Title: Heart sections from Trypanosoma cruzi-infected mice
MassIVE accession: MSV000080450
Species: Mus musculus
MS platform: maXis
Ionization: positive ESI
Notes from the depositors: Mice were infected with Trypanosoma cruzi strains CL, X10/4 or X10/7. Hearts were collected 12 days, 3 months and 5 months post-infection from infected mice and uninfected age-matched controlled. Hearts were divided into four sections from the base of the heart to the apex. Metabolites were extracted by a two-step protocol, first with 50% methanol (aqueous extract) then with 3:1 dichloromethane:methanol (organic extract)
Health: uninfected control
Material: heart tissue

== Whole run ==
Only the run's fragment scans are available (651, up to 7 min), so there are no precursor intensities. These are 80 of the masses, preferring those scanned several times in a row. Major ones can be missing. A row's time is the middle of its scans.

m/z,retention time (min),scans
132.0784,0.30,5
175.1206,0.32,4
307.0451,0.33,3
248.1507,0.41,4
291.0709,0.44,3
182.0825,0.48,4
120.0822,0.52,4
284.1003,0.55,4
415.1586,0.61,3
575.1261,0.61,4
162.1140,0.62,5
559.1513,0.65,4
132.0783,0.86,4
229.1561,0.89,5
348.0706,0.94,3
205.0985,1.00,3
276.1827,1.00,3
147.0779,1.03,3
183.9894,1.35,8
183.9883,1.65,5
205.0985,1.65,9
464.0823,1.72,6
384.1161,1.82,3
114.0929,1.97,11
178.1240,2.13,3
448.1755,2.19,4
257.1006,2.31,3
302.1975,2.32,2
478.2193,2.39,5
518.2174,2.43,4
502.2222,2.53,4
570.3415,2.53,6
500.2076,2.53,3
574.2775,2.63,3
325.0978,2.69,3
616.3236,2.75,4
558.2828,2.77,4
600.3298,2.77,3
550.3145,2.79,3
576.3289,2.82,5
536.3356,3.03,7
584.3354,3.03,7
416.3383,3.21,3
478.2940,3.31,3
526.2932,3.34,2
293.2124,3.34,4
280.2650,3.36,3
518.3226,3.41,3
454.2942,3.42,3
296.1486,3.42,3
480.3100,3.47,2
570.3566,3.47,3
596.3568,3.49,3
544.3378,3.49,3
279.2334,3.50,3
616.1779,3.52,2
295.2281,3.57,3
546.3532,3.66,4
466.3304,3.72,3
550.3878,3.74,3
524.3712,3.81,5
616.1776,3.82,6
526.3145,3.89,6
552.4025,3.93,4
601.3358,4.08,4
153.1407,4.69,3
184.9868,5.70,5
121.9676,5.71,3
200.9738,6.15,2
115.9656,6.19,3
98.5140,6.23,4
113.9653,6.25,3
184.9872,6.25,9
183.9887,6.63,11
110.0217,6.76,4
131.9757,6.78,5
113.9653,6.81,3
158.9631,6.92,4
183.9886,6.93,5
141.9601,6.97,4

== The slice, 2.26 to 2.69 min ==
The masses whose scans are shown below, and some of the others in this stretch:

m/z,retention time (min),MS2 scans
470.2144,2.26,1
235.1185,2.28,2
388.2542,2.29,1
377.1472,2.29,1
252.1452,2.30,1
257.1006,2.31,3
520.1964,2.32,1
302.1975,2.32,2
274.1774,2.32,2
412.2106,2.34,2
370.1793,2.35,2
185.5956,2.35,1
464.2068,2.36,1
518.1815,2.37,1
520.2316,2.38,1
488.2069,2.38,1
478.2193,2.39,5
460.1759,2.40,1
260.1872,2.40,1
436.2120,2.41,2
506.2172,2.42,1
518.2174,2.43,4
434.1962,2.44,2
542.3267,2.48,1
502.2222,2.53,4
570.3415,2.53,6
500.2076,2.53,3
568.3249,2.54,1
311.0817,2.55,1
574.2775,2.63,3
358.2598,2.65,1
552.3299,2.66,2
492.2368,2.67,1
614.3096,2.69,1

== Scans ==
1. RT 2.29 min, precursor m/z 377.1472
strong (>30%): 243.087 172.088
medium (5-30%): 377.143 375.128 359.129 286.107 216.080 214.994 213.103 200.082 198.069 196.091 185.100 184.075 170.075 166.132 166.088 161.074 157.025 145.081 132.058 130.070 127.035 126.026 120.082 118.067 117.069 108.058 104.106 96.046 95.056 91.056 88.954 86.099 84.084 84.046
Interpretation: Tentatively Riboflavin, Cc1cc2nc3c(=O)[nH]c(=O)nc-3n(CC(O)C(O)C(O)CO)c2cc1C (C17H20N4O6, [M+H]+). Estimated probability 0.69. Likely class: Pteridines and derivatives.
Structure candidates for C17H20N4O6 [M+H]+, most likely first:
  Riboflavin, Cc1cc2nc3c(=O)[nH]c(=O)nc-3n(CC(O)C(O)C(O)CO)c2cc1C 69%
  Cc1cc2nc(-c3nnco3)c(=O)n(CC(O)C(O)C(O)CO)c2cc1C 6%
  Cc1cc2nc3[nH]c(=O)n(CC(O)C(O)C(O)CO)c(=O)c3nc2cc1C 6%
  something else 19%
Peak formulas, by exact mass:
  84.046: C4H6NO+
  86.099: C5H12N+
  91.056: C7H7+
  96.046: C5H6NO+
  117.069: C9H9+
  118.067: C8H8N+
  120.082: C8H10N+
  157.025: C5H5N2O4+
  161.074: C9H9N2O+
  166.088: C9H12NO2+
  172.088: C10H10N3+
  200.082: C11H10N3O+ loss of C6H11NO5
  213.103: C13H13N2O+ loss of C4H8N2O5

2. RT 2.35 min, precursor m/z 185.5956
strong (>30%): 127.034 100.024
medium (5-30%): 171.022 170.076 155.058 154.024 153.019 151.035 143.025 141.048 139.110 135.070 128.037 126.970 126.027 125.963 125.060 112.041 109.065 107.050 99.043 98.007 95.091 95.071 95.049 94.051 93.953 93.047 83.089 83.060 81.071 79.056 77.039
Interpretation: No annotation.

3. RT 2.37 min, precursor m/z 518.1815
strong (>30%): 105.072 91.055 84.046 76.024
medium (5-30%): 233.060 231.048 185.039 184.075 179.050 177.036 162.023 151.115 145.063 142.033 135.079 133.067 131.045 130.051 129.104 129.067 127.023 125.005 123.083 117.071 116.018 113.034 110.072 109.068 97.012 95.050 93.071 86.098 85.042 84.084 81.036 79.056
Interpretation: Likely formula C21H31N3O10S ([M+H]+, ion C21H32N3O10S+). Estimated probability 0.80. Likely class: Carboxylic acids and derivatives.
Peak formulas, by exact mass:
  76.024: C2H6NS+
  79.056: C6H7+
  81.036: C5H5O+
  84.046: C4H6NO+
  85.042: C3H5N2O+
  86.098: C5H12N+
  91.055: C7H7+
  93.071: C7H9+
  95.050: C6H7O+
  105.072: C8H9+
  110.072: C5H8N3+
  113.034: C4H5N2O2+
  116.018: C4H6NOS+
  117.071: C9H9+
  123.083: C8H11O+
  129.067: C5H9N2O2+
  129.104: C6H13N2O+
  130.051: C5H8NO3+
  131.045: C4H7N2O3+
  133.067: C9H9O+
  135.079: C4H11N2O3+
  142.033: C6H8NOS+
  145.063: C5H9N2O3+
  151.115: C10H15O+
  162.023: C5H8NO3S+

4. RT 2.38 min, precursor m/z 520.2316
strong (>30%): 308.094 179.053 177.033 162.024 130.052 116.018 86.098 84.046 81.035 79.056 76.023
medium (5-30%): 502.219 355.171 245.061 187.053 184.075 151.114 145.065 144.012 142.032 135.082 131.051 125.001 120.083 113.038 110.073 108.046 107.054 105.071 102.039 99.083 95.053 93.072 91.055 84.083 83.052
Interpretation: Tentative composition C22H38N3O9S+. This ion alone may not settle the call. Estimated probability 0.65.
Peak formulas, by exact mass:
  76.023: C2H6NS+
  79.056: C6H7+
  81.035: C5H5O+
  83.052: C5H7O+
  84.046: C4H6NO+
  84.083: C5H10N+
  86.098: C5H12N+
  91.055: C7H7+
  93.072: C7H9+
  102.039: C4H8NS+
  105.071: C8H9+
  107.054: C4H11OS+
  108.046: C6H6NO+
  110.073: C5H8N3+
  113.038: C9H5+
  116.018: C4H6NOS+
  120.083: C8H10N+
  130.052: C5H8NO3+
  131.051: C9H7O+
  135.082: C9H11O+
  142.032: C6H8NOS+
  144.012: C5H6NO2S+
  145.065: C10H9O+
  151.114: C10H15O+
  162.024: C5H8NO3S+
  308.094: C10H18N3O6S+

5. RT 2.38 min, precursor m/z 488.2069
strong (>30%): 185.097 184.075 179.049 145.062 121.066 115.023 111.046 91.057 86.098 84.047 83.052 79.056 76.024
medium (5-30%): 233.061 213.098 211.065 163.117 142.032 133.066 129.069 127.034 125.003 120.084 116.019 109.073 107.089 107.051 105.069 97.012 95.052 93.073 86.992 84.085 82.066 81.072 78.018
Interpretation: By mass alone: 86.098 C5H12N+, 81.072 C6H9+, 79.056 C6H7+.

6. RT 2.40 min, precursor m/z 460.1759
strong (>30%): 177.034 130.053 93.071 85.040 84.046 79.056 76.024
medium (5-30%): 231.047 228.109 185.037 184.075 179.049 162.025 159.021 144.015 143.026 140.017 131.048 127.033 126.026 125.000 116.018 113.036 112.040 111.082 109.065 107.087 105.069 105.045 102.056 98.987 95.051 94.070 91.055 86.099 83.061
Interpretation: Tentative composition C19H30N3O8S+. Estimated probability 0.61.
Structure candidates for C19H29N3O8S [M+H]+, most likely first:
  CCC=CC=CC(CC(=O)O)SCC(NC(=O)CCC(N)C(=O)O)C(=O)NCC(=O)O (in silico) 10%
  something else 90%
Peak formulas, by exact mass:
  76.024: C2H6NS+
  79.056: C6H7+
  83.061: C4H7N2+
  84.046: C4H6NO+
  85.040: C3H5N2O+
  91.055: C7H7+
  93.071: C7H9+
  95.051: C6H7O+
  102.056: C4H8NO2+
  105.045: C6H5N2+
  105.069: C8H9+
  107.087: C8H11+
  109.065: C7H9O+
  111.082: C7H11O+
  112.040: C5H6NO2+
  113.036: C4H5N2O2+
  116.018: C4H6NOS+
  125.000: C4HN2O3+
  127.033: C5H7N2S+
  140.017: C6H6NOS+

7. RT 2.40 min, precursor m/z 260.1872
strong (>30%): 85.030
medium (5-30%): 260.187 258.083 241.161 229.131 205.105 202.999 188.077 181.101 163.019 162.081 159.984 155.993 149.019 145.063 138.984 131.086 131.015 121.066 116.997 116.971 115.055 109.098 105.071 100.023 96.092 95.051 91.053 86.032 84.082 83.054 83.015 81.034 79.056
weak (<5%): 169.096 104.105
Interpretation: Tentative composition C13H26NO4+. Estimated probability 0.52.
Peak formulas, by exact mass:
  79.056: C6H7+
  81.034: C5H5O+
  83.015: C4H3O2+
  84.082: C5H10N+ loss of C8H16O4
  85.030: C4H5O2+ loss of C9H21NO2
  91.053: C7H7+
  95.051: C6H7O+
  105.071: C8H9+
  115.055: C9H7+
  121.066: C8H9O+
  131.086: C10H11+
  260.187: C13H26NO4+ precursor

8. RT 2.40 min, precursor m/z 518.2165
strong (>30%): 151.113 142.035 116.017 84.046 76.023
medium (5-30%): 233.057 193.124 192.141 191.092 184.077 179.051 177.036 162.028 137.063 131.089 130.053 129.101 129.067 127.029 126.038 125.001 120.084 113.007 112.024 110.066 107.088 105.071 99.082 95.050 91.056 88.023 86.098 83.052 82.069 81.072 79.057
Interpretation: By mass alone: 107.088 C8H11+, 86.098 C5H12N+, 84.046 C4H6NO+, 81.072 C6H9+, 79.057 C6H7+. Often a marker: 86.098 (leucine or isoleucine immonium), 84.046 (glutamate or glutamine fragment); isomers are possible.

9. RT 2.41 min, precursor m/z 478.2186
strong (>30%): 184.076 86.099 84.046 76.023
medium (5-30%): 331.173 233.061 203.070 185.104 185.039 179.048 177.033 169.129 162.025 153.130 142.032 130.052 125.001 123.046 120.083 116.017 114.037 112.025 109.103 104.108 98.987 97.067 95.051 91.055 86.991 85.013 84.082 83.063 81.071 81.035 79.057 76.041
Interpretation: By mass alone: 109.103 C8H13+, 104.108 C5H14NO+, 86.099 C5H12N+, 84.082 C5H10N+, 84.046 C4H6NO+, 83.063 C4H7N2+, 79.057 C6H7+, 76.041 C2H6NO2+. Often a marker: 104.108 (choline), 86.099 (leucine or isoleucine immonium), 84.046 (glutamate or glutamine fragment); isomers are possible.

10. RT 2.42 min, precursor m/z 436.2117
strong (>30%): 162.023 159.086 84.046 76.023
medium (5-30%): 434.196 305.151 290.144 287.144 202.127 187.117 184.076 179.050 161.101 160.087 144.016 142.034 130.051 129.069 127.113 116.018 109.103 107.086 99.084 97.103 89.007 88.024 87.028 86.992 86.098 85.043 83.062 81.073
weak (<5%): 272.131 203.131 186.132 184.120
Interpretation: Likely formula C18H33N3O7S ([M+H]+, ion C18H34N3O7S+). Estimated probability 0.86.
Structure candidates for C18H33N3O7S [M+H]+, most likely first:
  NC(CCC(=O)NC(CSCCCCCCCCO)C(=O)NCC(=O)O)C(=O)O (in silico) 6%
  CCCCCC(CCO)SCC(NC(=O)CCC(N)C(=O)O)C(=O)NCC(=O)O (in silico) 5%
  Glutamyl-S-(C8H17O)-cysteinylglycine, CCCCCCCC(O)SCC(NC(=O)CCC(N)C(=O)O)C(=O)NCC(=O)O 3%
  something else 86%
Peak formulas, by exact mass:
  76.023: C2H6NS+
  83.062: C4H7N2+
  84.046: C4H6NO+
  86.098: C5H12N+
  86.992: C3H3OS+
  87.028: C4H7S+
  88.024: C3H6NS+
  89.007: C3H5OS+
  97.103: C7H13+
  107.086: C8H11+
  109.103: C8H13+
  116.018: C4H6NOS+
  127.113: C8H15O+
  130.051: C5H8NO3+
  159.086: C8H15OS+
  161.101: C8H17OS+
  162.023: C5H8NO3S+
  186.132: C10H20NS+
  187.117: C10H19OS+
  202.127: C10H20NOS+
  203.131: C10H19O4+
  305.151: C16H21N2O4+

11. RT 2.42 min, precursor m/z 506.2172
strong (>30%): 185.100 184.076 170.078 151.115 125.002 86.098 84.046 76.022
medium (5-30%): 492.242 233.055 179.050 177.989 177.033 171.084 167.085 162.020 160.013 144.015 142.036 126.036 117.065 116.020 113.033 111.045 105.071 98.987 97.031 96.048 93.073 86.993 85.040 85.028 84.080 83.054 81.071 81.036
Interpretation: By mass alone: 117.065 C4H9N2O2+, 86.098 C5H12N+, 85.040 C3H5N2O+, 84.080 C5H10N+, 84.046 C4H6NO+, 81.071 C6H9+, 81.036 C5H5O+. Often a marker: 84.080 (lysine or pipecolate immonium), 84.046 (glutamate or glutamine fragment); isomers are possible.

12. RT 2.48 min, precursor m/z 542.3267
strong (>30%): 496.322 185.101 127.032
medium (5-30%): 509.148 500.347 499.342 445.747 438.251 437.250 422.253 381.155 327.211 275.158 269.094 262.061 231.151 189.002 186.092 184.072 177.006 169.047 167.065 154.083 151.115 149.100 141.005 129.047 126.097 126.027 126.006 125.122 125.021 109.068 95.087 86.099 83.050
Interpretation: Precursor loses CH2O2 to 496.322. By mass alone: 151.115 C10H15O+, 95.087 C7H11+, 86.099 C5H12N+.

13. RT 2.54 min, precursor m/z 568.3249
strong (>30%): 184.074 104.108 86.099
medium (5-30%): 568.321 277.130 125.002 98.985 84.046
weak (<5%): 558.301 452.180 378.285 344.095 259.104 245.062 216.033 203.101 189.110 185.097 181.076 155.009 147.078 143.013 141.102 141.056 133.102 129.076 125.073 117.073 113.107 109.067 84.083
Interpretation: Tentatively the lipid PC 18:1;O2 (C26H50NO10P, [M+H]+). A better scan would help confirm this. Estimated probability 0.67.
Peak formulas, by exact mass:
  84.046: C4H6NO+
  86.099: C5H12N+
  98.985: H4O4P+
  104.108: C5H14NO+
  125.002: C2H6O4P+
  133.102: C10H13+
  184.074: C5H15NO4P+
  277.130: C12H21O7+

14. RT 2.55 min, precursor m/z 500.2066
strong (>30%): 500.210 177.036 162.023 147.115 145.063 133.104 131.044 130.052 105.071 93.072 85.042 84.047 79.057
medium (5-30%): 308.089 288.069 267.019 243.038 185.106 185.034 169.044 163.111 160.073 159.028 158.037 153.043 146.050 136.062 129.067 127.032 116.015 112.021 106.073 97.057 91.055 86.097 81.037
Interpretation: By mass alone: 93.072 C7H9+, 86.097 C5H12N+, 85.042 C3H5N2O+, 84.047 C4H6NO+. Often a marker: 86.097 (leucine or isoleucine immonium), 84.047 (glutamate or glutamine fragment); isomers are possible.

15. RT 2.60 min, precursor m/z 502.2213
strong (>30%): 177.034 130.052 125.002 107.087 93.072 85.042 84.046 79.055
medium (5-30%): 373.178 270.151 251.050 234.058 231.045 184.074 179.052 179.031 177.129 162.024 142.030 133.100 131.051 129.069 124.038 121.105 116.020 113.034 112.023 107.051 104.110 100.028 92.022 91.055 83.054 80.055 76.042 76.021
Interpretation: Tentative composition C22H36N3O8S+. Estimated probability 0.89. Likely class: Carboxylic acids and derivatives. A better scan would help confirm this.
Peak formulas, by exact mass:
  76.021: C2H6NS+
  79.055: C6H7+
  84.046: C4H6NO+
  85.042: C3H5N2O+
  91.055: C7H7+
  93.072: C7H9+
  107.051: C7H7O+
  107.087: C8H11+
  112.023: C5H6NS+
  113.034: C4H5N2O2+
  129.069: C5H9N2O2+
  130.052: C5H8NO3+
  131.051: C9H7O+
  133.100: C5H13N2O2+
  162.024: C5H8NO3S+
  177.129: C12H17O+

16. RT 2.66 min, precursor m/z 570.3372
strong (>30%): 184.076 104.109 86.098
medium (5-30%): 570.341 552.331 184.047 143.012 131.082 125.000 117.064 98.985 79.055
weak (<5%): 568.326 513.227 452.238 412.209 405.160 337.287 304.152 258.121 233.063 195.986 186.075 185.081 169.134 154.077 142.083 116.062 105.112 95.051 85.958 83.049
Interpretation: By mass alone: 104.109 C5H14NO+, 86.098 C5H12N+. Often a marker: 104.109 (choline); isomers are possible.

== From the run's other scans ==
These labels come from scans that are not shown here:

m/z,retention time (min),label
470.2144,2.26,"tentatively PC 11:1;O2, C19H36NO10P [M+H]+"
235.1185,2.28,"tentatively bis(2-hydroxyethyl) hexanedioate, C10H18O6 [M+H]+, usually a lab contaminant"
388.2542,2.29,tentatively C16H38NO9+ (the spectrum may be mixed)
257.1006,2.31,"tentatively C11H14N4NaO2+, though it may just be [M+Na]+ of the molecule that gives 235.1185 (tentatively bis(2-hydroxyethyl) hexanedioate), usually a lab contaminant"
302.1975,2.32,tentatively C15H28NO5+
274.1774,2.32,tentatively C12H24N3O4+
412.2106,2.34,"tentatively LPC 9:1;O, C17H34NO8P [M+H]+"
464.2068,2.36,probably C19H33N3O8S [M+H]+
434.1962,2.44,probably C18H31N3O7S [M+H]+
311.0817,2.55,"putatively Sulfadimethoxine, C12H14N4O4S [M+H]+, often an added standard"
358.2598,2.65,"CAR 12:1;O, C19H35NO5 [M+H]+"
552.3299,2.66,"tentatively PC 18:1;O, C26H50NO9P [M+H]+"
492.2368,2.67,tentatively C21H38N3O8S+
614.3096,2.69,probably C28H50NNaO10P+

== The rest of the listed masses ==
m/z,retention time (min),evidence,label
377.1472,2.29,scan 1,"tentatively Riboflavin, C17H20N4O6 [M+H]+"
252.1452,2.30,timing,"probably [M+NH4]+ of the molecule that gives 235.1185 (tentatively bis(2-hydroxyethyl) hexanedioate), usually a lab contaminant"
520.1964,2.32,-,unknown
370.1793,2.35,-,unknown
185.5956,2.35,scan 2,unknown
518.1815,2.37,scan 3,probably C21H31N3O10S [M+H]+
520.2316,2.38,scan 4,tentatively C22H38N3O9S+
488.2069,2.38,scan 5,unknown
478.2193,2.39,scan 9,unknown
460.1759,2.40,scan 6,tentatively C19H30N3O8S+
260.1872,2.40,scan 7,tentatively C13H26NO4+
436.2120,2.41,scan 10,probably C18H33N3O7S [M+H]+
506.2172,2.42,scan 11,unknown
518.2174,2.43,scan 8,unknown
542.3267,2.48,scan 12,unknown
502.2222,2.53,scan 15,tentatively C22H36N3O8S+
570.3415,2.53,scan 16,unknown
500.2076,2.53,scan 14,unknown
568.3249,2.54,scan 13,"tentatively PC 18:1;O2, C26H50NO10P [M+H]+"
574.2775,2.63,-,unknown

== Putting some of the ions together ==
- At 2.28 min, 2 masses probably come from one molecule, tentatively bis(2-hydroxyethyl) hexanedioate (C10H18O6), usually a lab contaminant: 235.1185 [M+H]+ and 252.1452 [M+NH4]+.